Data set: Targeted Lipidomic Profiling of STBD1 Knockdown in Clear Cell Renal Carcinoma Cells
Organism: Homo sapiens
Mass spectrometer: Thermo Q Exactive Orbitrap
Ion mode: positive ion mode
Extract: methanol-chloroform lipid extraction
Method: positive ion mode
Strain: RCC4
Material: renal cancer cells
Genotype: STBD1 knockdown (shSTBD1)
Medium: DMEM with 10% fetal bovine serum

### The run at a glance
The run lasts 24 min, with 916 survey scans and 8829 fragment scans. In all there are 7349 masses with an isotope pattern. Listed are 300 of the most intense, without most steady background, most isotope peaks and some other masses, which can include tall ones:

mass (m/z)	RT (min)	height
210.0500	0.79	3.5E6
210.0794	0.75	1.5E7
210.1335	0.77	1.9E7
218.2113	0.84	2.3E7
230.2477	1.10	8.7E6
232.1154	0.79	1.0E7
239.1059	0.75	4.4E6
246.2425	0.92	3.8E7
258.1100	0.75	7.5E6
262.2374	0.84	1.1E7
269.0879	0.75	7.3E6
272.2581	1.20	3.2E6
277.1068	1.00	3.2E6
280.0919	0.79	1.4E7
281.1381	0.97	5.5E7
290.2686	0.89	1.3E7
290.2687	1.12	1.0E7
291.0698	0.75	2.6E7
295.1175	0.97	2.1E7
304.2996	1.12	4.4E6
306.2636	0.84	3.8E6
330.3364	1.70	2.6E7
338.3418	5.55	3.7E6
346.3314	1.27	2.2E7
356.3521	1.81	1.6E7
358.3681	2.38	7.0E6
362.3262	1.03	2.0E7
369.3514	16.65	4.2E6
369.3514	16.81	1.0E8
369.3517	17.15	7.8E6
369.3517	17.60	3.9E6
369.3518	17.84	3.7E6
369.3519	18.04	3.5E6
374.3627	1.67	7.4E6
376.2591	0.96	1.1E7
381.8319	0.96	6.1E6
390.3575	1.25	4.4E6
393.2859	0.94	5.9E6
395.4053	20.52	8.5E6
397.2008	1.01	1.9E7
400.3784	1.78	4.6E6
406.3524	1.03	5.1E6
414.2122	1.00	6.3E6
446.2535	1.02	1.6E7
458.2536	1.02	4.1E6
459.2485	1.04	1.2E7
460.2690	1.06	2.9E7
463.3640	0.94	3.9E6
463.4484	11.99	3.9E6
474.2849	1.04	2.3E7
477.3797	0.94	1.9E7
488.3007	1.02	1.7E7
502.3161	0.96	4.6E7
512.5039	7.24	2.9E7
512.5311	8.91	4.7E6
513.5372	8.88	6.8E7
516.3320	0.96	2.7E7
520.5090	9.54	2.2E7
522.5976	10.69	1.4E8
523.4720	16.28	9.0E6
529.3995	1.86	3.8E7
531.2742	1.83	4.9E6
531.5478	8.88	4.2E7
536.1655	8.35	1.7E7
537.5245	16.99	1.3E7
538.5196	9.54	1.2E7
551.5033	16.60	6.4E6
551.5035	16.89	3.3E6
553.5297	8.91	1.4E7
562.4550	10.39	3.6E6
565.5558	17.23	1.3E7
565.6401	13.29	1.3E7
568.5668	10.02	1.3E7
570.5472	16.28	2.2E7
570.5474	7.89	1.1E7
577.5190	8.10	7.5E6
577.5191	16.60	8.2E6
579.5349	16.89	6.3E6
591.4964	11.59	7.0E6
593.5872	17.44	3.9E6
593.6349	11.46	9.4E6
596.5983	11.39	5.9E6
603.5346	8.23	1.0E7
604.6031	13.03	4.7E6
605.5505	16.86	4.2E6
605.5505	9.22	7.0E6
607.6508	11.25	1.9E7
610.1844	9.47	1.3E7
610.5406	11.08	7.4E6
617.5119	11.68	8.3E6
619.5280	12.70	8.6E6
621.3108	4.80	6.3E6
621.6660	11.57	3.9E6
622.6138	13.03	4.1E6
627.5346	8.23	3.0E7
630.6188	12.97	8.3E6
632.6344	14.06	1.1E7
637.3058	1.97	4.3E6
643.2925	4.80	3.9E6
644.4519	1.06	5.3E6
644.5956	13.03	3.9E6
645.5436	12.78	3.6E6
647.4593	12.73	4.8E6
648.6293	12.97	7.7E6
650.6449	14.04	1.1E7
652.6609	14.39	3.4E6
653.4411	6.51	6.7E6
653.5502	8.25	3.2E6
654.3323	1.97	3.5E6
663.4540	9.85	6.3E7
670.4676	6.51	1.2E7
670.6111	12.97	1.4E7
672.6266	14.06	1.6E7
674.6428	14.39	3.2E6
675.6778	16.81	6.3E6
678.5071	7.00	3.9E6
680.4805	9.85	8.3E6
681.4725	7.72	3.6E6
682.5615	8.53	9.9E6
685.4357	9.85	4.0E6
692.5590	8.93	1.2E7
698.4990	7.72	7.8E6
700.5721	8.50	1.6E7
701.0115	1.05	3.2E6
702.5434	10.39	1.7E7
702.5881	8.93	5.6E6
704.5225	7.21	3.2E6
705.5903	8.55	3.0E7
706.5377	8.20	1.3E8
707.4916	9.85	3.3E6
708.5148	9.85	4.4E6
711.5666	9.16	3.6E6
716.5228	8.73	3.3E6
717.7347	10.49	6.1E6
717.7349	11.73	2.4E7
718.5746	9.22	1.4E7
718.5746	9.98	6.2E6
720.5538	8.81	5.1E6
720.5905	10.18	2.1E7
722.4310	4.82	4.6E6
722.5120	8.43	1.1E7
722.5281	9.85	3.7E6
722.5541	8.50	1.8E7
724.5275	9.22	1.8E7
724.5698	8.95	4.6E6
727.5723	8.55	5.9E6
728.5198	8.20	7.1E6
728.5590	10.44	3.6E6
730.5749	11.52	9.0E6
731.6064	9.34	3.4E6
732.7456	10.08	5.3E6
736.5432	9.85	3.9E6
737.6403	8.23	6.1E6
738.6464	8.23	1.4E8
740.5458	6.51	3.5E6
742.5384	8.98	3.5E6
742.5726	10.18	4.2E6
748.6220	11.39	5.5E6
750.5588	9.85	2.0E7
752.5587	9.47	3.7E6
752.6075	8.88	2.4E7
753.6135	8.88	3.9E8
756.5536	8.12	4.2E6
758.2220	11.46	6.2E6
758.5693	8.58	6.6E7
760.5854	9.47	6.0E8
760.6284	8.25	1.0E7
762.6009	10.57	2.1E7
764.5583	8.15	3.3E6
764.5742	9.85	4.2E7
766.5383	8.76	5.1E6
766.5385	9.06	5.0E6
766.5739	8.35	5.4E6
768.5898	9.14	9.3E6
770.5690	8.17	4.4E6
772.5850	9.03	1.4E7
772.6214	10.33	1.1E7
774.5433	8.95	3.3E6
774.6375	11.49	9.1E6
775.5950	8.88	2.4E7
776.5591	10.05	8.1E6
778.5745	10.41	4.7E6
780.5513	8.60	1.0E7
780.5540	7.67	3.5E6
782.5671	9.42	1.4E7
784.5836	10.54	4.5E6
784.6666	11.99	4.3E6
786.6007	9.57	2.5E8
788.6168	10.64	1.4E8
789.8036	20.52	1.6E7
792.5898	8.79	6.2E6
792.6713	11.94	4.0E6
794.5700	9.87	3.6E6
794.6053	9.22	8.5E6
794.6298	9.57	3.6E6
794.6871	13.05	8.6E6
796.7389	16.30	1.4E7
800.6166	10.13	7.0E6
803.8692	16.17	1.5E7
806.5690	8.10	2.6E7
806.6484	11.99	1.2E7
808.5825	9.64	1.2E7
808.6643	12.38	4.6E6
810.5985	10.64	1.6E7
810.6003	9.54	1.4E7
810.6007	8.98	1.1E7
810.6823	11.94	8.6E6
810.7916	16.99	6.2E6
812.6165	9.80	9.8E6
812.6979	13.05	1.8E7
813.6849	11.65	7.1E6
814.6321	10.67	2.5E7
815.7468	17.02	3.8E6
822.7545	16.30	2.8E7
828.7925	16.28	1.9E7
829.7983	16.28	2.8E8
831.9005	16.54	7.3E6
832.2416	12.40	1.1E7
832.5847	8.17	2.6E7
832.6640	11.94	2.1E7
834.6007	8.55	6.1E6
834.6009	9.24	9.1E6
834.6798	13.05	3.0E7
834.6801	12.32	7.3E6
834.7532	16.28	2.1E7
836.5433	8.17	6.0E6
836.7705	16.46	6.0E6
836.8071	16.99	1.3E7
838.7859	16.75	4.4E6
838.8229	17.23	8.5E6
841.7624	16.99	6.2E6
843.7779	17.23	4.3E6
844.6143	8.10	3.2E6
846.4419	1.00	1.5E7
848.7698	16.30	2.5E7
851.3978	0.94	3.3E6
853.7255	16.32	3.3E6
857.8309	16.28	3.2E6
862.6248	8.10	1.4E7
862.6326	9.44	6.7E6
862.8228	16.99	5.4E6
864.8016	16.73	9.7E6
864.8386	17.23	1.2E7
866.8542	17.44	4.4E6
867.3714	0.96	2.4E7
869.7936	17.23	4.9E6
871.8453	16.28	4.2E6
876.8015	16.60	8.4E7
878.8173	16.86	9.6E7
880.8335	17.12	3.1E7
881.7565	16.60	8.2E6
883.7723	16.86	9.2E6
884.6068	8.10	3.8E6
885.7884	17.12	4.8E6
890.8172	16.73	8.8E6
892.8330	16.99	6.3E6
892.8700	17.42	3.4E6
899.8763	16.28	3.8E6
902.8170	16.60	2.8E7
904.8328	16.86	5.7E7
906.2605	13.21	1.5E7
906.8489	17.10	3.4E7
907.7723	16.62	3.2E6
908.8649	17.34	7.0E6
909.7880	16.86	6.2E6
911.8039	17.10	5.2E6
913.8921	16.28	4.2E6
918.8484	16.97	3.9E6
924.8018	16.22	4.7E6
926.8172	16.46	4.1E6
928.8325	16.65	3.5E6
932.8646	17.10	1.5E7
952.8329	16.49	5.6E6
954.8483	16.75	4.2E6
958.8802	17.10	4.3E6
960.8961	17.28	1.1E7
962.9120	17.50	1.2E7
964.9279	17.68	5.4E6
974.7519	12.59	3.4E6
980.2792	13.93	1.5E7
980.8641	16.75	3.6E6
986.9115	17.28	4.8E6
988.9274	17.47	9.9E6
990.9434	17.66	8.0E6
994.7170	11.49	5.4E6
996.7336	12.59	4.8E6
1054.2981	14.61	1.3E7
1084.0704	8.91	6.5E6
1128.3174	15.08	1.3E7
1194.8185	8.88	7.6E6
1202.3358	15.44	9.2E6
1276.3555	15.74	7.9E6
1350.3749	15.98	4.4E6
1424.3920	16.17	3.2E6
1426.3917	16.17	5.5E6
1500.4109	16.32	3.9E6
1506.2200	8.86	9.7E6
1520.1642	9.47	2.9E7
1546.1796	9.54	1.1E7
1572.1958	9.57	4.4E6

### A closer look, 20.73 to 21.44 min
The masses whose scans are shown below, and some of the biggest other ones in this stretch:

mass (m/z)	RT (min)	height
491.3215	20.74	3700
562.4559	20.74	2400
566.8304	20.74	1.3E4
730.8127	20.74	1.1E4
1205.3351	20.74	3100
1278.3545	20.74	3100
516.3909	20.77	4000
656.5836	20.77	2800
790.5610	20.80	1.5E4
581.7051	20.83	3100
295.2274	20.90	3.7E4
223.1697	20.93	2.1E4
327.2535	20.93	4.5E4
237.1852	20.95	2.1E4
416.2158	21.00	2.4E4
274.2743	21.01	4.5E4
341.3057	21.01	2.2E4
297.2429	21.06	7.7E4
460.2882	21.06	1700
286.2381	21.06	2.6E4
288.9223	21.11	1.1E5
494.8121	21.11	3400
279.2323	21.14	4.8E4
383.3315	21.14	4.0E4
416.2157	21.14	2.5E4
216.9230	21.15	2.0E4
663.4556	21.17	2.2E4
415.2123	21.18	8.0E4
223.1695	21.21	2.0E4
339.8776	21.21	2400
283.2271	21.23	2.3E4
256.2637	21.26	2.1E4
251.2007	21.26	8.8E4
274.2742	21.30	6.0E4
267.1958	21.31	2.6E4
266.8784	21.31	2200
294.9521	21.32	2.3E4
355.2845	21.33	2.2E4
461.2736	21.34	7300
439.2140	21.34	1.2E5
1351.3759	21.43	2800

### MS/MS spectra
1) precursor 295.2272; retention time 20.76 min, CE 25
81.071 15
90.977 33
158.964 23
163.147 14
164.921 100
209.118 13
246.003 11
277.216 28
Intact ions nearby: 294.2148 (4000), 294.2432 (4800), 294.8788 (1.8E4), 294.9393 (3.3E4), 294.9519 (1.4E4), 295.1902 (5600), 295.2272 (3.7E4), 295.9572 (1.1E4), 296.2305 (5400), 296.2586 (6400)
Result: Best ion formula, uncertain: C18H31O3+. A better scan would help confirm this. Some main peaks are unassigned, so the spectrum may be mixed. The spectrum may be mixed.

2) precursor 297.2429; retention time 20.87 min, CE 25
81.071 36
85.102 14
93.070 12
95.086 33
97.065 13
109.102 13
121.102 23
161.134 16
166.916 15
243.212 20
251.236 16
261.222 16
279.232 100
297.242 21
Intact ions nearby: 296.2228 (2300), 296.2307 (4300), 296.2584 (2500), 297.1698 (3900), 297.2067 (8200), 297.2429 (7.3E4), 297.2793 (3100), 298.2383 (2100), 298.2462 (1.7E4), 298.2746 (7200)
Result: Composition C18H33O3+; not identified further.
Fragment ions:
81.071 = C6H9+
85.102 = C6H13+
93.070 = C7H9+
95.086 = C7H11+
97.065 = C6H9O+
109.102 = C8H13+
121.102 = C9H13+
161.134 = C12H17+
243.212 = C18H27+ loss of 3 H2O
261.222 = C18H29O+ loss of 2 H2O
297.242 = C18H33O3+ precursor

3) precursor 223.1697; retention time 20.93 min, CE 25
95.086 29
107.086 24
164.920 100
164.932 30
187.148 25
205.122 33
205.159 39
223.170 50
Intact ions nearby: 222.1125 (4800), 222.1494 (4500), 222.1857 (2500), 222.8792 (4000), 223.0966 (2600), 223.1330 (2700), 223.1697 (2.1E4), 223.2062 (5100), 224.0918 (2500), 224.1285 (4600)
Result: Best ion formula, uncertain: C14H23O2+. The spectrum may be mixed.

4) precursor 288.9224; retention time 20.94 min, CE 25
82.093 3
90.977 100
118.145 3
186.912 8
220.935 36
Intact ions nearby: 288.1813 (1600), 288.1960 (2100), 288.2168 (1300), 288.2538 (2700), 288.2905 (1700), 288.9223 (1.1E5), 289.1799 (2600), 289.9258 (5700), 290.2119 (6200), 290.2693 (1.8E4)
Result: Likely inorganic or metal-containing ion.

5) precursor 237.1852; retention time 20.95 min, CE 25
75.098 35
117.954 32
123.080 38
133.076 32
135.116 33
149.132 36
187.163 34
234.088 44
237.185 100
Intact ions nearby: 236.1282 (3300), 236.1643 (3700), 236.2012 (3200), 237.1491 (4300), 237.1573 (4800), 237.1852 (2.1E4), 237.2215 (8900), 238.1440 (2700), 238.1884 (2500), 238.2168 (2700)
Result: Composition C15H25O2+; not identified further. A better scan would help confirm this. The spectrum may be mixed.

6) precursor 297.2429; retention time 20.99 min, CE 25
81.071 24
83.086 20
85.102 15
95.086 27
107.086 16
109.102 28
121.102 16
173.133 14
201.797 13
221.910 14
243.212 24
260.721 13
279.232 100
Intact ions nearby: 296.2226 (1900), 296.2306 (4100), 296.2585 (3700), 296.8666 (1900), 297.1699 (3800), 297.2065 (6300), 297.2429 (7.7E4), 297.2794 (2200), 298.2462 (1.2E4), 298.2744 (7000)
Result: Composition C18H33O3+; not identified further.
Fragment ions:
81.071 = C6H9+
83.086 = C6H11+
85.102 = C6H13+
95.086 = C7H11+
107.086 = C8H11+
109.102 = C8H13+
121.102 = C9H13+
243.212 = C18H27+ loss of 3 H2O
279.232 = C18H31O2+ loss of H2O

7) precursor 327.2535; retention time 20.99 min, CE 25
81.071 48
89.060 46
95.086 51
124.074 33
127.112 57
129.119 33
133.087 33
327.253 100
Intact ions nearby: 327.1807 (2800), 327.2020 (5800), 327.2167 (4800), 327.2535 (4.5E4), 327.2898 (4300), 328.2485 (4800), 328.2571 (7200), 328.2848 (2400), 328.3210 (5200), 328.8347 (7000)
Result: Composition C19H35O4+; not identified further.
Fragment ions:
81.071 = C6H9+
95.086 = C7H11+
127.112 = C8H15O+
327.253 = C19H35O4+ precursor

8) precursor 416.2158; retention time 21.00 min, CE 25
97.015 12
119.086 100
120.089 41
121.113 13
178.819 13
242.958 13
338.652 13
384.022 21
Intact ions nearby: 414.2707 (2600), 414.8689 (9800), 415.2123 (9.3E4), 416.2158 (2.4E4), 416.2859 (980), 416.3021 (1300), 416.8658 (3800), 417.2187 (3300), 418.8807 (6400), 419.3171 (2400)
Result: Best ion formula, uncertain: C24H31O6+. What was isolated is the M+1 isotope of that ion.

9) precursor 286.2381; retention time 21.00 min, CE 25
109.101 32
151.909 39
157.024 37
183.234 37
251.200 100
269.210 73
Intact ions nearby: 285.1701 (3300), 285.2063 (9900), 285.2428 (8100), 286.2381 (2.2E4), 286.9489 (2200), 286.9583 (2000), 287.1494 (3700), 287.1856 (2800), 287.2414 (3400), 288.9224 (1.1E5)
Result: Best ion formula, uncertain: C16H32NO3+.

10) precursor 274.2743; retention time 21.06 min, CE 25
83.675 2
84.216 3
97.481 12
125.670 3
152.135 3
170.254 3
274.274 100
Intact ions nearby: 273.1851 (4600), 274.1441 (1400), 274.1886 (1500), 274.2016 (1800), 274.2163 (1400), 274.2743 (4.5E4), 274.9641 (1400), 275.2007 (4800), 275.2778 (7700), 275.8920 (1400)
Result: Best ion formula, uncertain: C16H36NO2+. A better scan would help confirm this.

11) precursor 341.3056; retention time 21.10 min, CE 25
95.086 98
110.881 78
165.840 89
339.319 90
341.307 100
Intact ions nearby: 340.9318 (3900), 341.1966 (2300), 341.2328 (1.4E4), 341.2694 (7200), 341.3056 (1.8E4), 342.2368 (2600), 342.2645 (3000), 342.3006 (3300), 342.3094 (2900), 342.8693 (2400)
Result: Best ion formula, uncertain: C21H41O3+. A better scan would help confirm this. The spectrum may be mixed.

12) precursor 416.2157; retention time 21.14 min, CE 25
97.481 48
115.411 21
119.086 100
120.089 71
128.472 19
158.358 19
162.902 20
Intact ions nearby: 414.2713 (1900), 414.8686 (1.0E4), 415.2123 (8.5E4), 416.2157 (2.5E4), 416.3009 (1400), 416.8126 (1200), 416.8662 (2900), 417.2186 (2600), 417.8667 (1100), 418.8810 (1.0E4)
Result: Best ion formula, uncertain: C24H31O6+. What was isolated is the M+1 isotope of that ion.

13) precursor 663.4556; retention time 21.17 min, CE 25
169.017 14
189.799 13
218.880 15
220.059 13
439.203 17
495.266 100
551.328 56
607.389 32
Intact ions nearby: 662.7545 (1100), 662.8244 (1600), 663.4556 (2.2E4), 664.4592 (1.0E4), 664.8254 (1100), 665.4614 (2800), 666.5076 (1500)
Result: Best ion formula, uncertain: C42H64O4P+. A better scan would help confirm this.

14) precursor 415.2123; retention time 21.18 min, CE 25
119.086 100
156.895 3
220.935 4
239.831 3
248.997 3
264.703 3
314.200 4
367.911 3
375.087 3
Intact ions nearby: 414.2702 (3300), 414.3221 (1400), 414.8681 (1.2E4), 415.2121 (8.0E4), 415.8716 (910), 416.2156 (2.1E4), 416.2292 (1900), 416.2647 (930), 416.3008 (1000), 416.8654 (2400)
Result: Best ion formula, uncertain: C24H31O6+. A better scan would help confirm this.
Possible structures (probability):
Schizandrin, COc1cc2c(c(OC)c1OC)-c1c(cc(OC)c(OC)c1OC)CC(C)(O)C(C)C2 as [M+H-H2O]+ (0.29)
Dimethyldibenzylidene sorbitol, Cc1ccc(C2OC3COC(c4ccc(C)c(C)c4)OC3C(C(O)CO)O2)cc1C as [M+H]+ (0.06)
CCc1ccc(C2OC3COC(c4ccc(CC)cc4)OC3C(C(O)CO)O2)cc1 as [M+H]+ (0.03)
other (0.62)
Fragment ions:
119.086 = C9H11+

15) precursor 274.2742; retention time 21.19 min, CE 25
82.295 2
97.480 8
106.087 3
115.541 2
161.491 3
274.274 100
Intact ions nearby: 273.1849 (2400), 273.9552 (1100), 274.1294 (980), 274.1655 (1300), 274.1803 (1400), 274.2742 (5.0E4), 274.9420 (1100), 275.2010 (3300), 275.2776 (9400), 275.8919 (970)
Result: Best ion formula, uncertain: C16H36NO2+. A better scan would help confirm this.

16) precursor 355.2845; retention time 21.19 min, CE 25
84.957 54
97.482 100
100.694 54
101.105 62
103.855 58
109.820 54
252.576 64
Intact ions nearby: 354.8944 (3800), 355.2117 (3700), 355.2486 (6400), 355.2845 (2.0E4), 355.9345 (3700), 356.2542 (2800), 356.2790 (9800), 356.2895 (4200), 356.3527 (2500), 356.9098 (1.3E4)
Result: Best ion formula, uncertain: C21H39O4+. Some main peaks are unassigned, so the spectrum may be mixed.

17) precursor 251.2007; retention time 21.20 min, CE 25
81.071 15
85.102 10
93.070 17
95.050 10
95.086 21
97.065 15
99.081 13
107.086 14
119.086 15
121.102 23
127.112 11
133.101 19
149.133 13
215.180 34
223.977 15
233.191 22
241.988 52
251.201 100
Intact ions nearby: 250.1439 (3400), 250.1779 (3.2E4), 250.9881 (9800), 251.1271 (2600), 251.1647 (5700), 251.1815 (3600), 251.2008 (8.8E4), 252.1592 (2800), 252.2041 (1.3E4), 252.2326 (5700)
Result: Composition C16H27O2+; not identified further.
Fragment ions:
81.071 = C6H9+
85.102 = C6H13+
93.070 = C7H9+
95.050 = C6H7O+
95.086 = C7H11+
97.065 = C6H9O+
99.081 = C6H11O+
107.086 = C8H11+
119.086 = C9H11+
121.102 = C9H13+
127.112 = C8H15O+
133.101 = C10H13+
149.133 = C11H17+
215.180 = C16H23+ loss of 2 H2O
233.191 = C16H25O+ loss of H2O
251.201 = C16H27O2+ precursor

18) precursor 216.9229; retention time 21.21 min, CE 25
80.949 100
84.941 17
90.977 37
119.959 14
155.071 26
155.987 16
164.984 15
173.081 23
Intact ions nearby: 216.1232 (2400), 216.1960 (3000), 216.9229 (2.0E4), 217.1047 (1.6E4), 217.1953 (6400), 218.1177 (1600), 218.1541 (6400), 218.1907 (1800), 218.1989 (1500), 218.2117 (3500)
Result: Likely salt cluster ion: C2H2O4ClNa4+. The spectrum may be mixed.

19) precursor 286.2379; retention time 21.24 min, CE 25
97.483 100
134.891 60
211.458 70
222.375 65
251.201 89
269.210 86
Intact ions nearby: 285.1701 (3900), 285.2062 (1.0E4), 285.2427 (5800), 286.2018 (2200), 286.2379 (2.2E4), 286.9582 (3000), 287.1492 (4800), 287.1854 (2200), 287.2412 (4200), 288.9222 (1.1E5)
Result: Best ion formula, uncertain: C16H32NO3+. Some main peaks are unassigned, so the spectrum may be mixed.

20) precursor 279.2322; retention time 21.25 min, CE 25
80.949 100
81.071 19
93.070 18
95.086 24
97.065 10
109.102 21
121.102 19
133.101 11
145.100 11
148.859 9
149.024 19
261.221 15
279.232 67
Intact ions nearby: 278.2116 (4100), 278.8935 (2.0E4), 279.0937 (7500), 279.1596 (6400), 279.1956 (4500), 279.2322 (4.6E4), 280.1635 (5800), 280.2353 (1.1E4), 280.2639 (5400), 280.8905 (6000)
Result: Composition C18H31O2+; not identified further. The spectrum may be mixed.

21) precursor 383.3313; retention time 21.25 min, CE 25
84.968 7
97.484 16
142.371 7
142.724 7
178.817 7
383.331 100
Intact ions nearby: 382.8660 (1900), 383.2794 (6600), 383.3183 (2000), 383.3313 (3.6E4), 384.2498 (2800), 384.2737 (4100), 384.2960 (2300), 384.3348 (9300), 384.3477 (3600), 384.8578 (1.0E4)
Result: Best ion formula, uncertain: C27H43O+. A better scan would help confirm this.

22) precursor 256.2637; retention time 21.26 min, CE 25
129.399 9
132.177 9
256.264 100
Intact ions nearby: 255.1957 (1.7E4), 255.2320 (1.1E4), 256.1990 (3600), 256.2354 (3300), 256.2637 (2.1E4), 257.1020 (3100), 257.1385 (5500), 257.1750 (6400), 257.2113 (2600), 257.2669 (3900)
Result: Best ion formula, uncertain: C16H34NO+. Another ion of the same compound would help confirm this.

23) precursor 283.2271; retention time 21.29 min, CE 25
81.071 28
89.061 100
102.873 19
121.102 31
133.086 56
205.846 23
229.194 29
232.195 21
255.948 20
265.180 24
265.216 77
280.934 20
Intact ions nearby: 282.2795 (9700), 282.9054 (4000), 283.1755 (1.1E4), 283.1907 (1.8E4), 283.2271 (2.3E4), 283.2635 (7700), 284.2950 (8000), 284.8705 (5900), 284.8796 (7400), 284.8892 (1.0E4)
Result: Best ion formula, uncertain: C17H31O3+. The spectrum may be mixed.

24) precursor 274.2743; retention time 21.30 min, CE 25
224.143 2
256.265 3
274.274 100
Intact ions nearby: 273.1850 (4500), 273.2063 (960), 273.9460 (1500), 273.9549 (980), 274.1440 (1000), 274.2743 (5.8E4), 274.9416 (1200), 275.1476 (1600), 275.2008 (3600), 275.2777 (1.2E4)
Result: Best ion formula, uncertain: C16H36NO2+. A better scan would help confirm this.
Fragment ions:
256.265 = C16H34NO+ loss of H2O
274.274 = C16H36NO2+ precursor

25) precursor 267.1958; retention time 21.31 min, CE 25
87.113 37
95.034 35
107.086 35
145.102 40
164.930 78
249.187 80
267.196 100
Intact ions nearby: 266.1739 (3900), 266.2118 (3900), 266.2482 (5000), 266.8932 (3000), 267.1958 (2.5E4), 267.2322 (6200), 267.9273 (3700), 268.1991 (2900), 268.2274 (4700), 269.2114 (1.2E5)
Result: Best ion formula, uncertain: C16H27O3+.
Possible structures for C16H26O3 [M+H]+ (probability):
CC1C2CCC3C(O)CC(C32)C12OCC(C)(C)CO2 (0.17)
CC1(C)COC2(CC3CCC4C3C2CC4(C)O)OC1 (0.04)
Ilicic acid, methyl ester, C=C(C(=O)OC)C1CCC2(C)CCCC(C)(O)C2C1 (0.03)
other (0.76)
Fragment ions:
107.086 = C8H11+
145.102 = C11H13+
249.187 = C16H25O2+ loss of H2O
267.196 = C16H27O3+ precursor

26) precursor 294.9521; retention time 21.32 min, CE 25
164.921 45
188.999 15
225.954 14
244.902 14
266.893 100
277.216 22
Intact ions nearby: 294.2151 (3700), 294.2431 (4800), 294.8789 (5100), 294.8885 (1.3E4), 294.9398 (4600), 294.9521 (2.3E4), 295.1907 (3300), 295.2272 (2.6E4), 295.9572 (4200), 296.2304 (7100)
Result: Likely inorganic or metal-containing ion. The spectrum may be mixed.

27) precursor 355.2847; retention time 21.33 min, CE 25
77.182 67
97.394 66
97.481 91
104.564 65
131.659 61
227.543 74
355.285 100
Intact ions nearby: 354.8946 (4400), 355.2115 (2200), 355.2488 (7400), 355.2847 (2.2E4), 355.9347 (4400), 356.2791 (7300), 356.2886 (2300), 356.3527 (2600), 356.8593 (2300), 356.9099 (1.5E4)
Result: Best ion formula, uncertain: C21H39O4+. A better scan would help confirm this. Some main peaks are unassigned, so the spectrum may be mixed.

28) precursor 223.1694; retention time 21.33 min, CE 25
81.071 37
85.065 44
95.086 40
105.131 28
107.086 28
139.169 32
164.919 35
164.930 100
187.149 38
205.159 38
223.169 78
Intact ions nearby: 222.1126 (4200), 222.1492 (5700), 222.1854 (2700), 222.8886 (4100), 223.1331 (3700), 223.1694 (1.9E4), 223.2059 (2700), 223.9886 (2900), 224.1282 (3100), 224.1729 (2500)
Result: Best ion formula, uncertain: C14H23O2+. The spectrum may be mixed.
Possible structures for C14H22O2 [M+H]+ (probability):
R-cucujolide V, CC1CCCC=CCC=CCCCC(=O)O1 (0.39)
2-ethyl-6-methyl-12-oxatricyclo[6.3.1.01,6]dodecan-11-one, CCC1CCCC2(C)CC3CCC(=O)C12O3 (0.06)
2-ethenyl-2,7,8-trimethyl-1-oxaspiro[4.5]decan-6-one, C=CC1(C)CCC2(CCC(C)C(C)C2=O)O1 (0.05)
other (0.50)
Fragment ions:
81.071 = C6H9+
85.065 = C5H9O+
95.086 = C7H11+
107.086 = C8H11+
187.149 = C14H19+ loss of 2 H2O
205.159 = C14H21O+ loss of H2O
223.169 = C14H23O2+ precursor

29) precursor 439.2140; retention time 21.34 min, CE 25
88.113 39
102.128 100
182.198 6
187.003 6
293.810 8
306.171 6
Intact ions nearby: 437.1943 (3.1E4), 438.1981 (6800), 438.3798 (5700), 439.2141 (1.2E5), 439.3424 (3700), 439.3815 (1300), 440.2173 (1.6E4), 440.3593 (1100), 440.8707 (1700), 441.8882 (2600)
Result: Fragments with one fitting formula: 102.128 C6H16N+, 88.113 C5H14N+. No formula scored well. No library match.

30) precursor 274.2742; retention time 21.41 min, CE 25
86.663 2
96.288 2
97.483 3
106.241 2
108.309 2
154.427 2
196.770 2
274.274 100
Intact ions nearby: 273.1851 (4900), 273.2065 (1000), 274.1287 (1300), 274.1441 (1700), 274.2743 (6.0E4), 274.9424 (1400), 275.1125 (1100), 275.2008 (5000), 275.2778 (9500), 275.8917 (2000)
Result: Best ion formula, uncertain: C16H36NO2+. A better scan would help confirm this.

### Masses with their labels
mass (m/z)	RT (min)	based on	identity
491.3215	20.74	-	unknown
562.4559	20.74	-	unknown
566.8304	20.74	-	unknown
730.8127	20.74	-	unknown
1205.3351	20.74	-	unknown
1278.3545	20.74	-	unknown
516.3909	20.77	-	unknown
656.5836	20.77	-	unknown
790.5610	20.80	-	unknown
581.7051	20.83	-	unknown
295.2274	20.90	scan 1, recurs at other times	tentatively C18H31O3+ (the spectrum may be mixed) (perhaps background, or a peak's tail)
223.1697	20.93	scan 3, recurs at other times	tentatively C14H23O2+ (the spectrum may be mixed) (perhaps background, or a peak's tail)
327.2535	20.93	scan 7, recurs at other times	C19H35O4+ (perhaps background, or a peak's tail)
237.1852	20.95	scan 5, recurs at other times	probably C15H25O2+ (the spectrum may be mixed) (perhaps background, or a peak's tail)
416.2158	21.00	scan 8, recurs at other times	perhaps an isotope peak of C24H31O6+ (perhaps background, or a peak's tail)
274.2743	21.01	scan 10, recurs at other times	tentatively C16H36NO2+ (perhaps background, or a peak's tail)
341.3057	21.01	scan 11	tentatively C21H41O3+ (the spectrum may be mixed)
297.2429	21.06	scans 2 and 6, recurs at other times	C18H33O3+ (perhaps background, or a peak's tail)
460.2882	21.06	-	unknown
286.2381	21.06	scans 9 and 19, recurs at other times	tentatively C16H32NO3+ (perhaps background, or a peak's tail)
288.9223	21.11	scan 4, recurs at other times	probably an inorganic or metal-containing ion (perhaps background, or a peak's tail)
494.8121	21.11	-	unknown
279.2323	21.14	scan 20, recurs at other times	probably C18H31O2+ (the spectrum may be mixed) (perhaps background, or a peak's tail)
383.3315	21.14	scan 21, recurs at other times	tentatively C27H43O+ (perhaps background, or a peak's tail)
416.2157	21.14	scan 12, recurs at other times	perhaps an isotope peak of C24H31O6+ (perhaps background, or a peak's tail)
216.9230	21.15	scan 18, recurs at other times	probably a salt cluster ion (perhaps background, or a peak's tail)
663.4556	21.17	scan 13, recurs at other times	tentatively C42H64O4P+ (perhaps background, or a peak's tail)
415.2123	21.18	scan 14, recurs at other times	tentatively C24H31O6+ (perhaps background, or a peak's tail)
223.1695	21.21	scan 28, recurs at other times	tentatively C14H23O2+ (the spectrum may be mixed) (perhaps background, or a peak's tail)
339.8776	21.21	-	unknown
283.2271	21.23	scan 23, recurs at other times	tentatively C17H31O3+ (the spectrum may be mixed) (perhaps background, or a peak's tail)
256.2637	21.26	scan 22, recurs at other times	tentatively C16H34NO+ (perhaps background, or a peak's tail)
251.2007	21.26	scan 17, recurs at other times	C16H27O2+ (perhaps background, or a peak's tail)
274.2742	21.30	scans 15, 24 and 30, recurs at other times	tentatively C16H36NO2+ (perhaps background, or a peak's tail)
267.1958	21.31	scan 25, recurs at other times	tentatively C16H27O3+ (perhaps background, or a peak's tail)
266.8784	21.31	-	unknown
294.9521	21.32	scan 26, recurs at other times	probably an inorganic or metal-containing ion (perhaps background, or a peak's tail)
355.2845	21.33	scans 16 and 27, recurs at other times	tentatively C21H39O4+ (the spectrum may be mixed) (perhaps background, or a peak's tail)
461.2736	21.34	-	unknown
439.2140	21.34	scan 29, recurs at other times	unknown (perhaps background, or a peak's tail)
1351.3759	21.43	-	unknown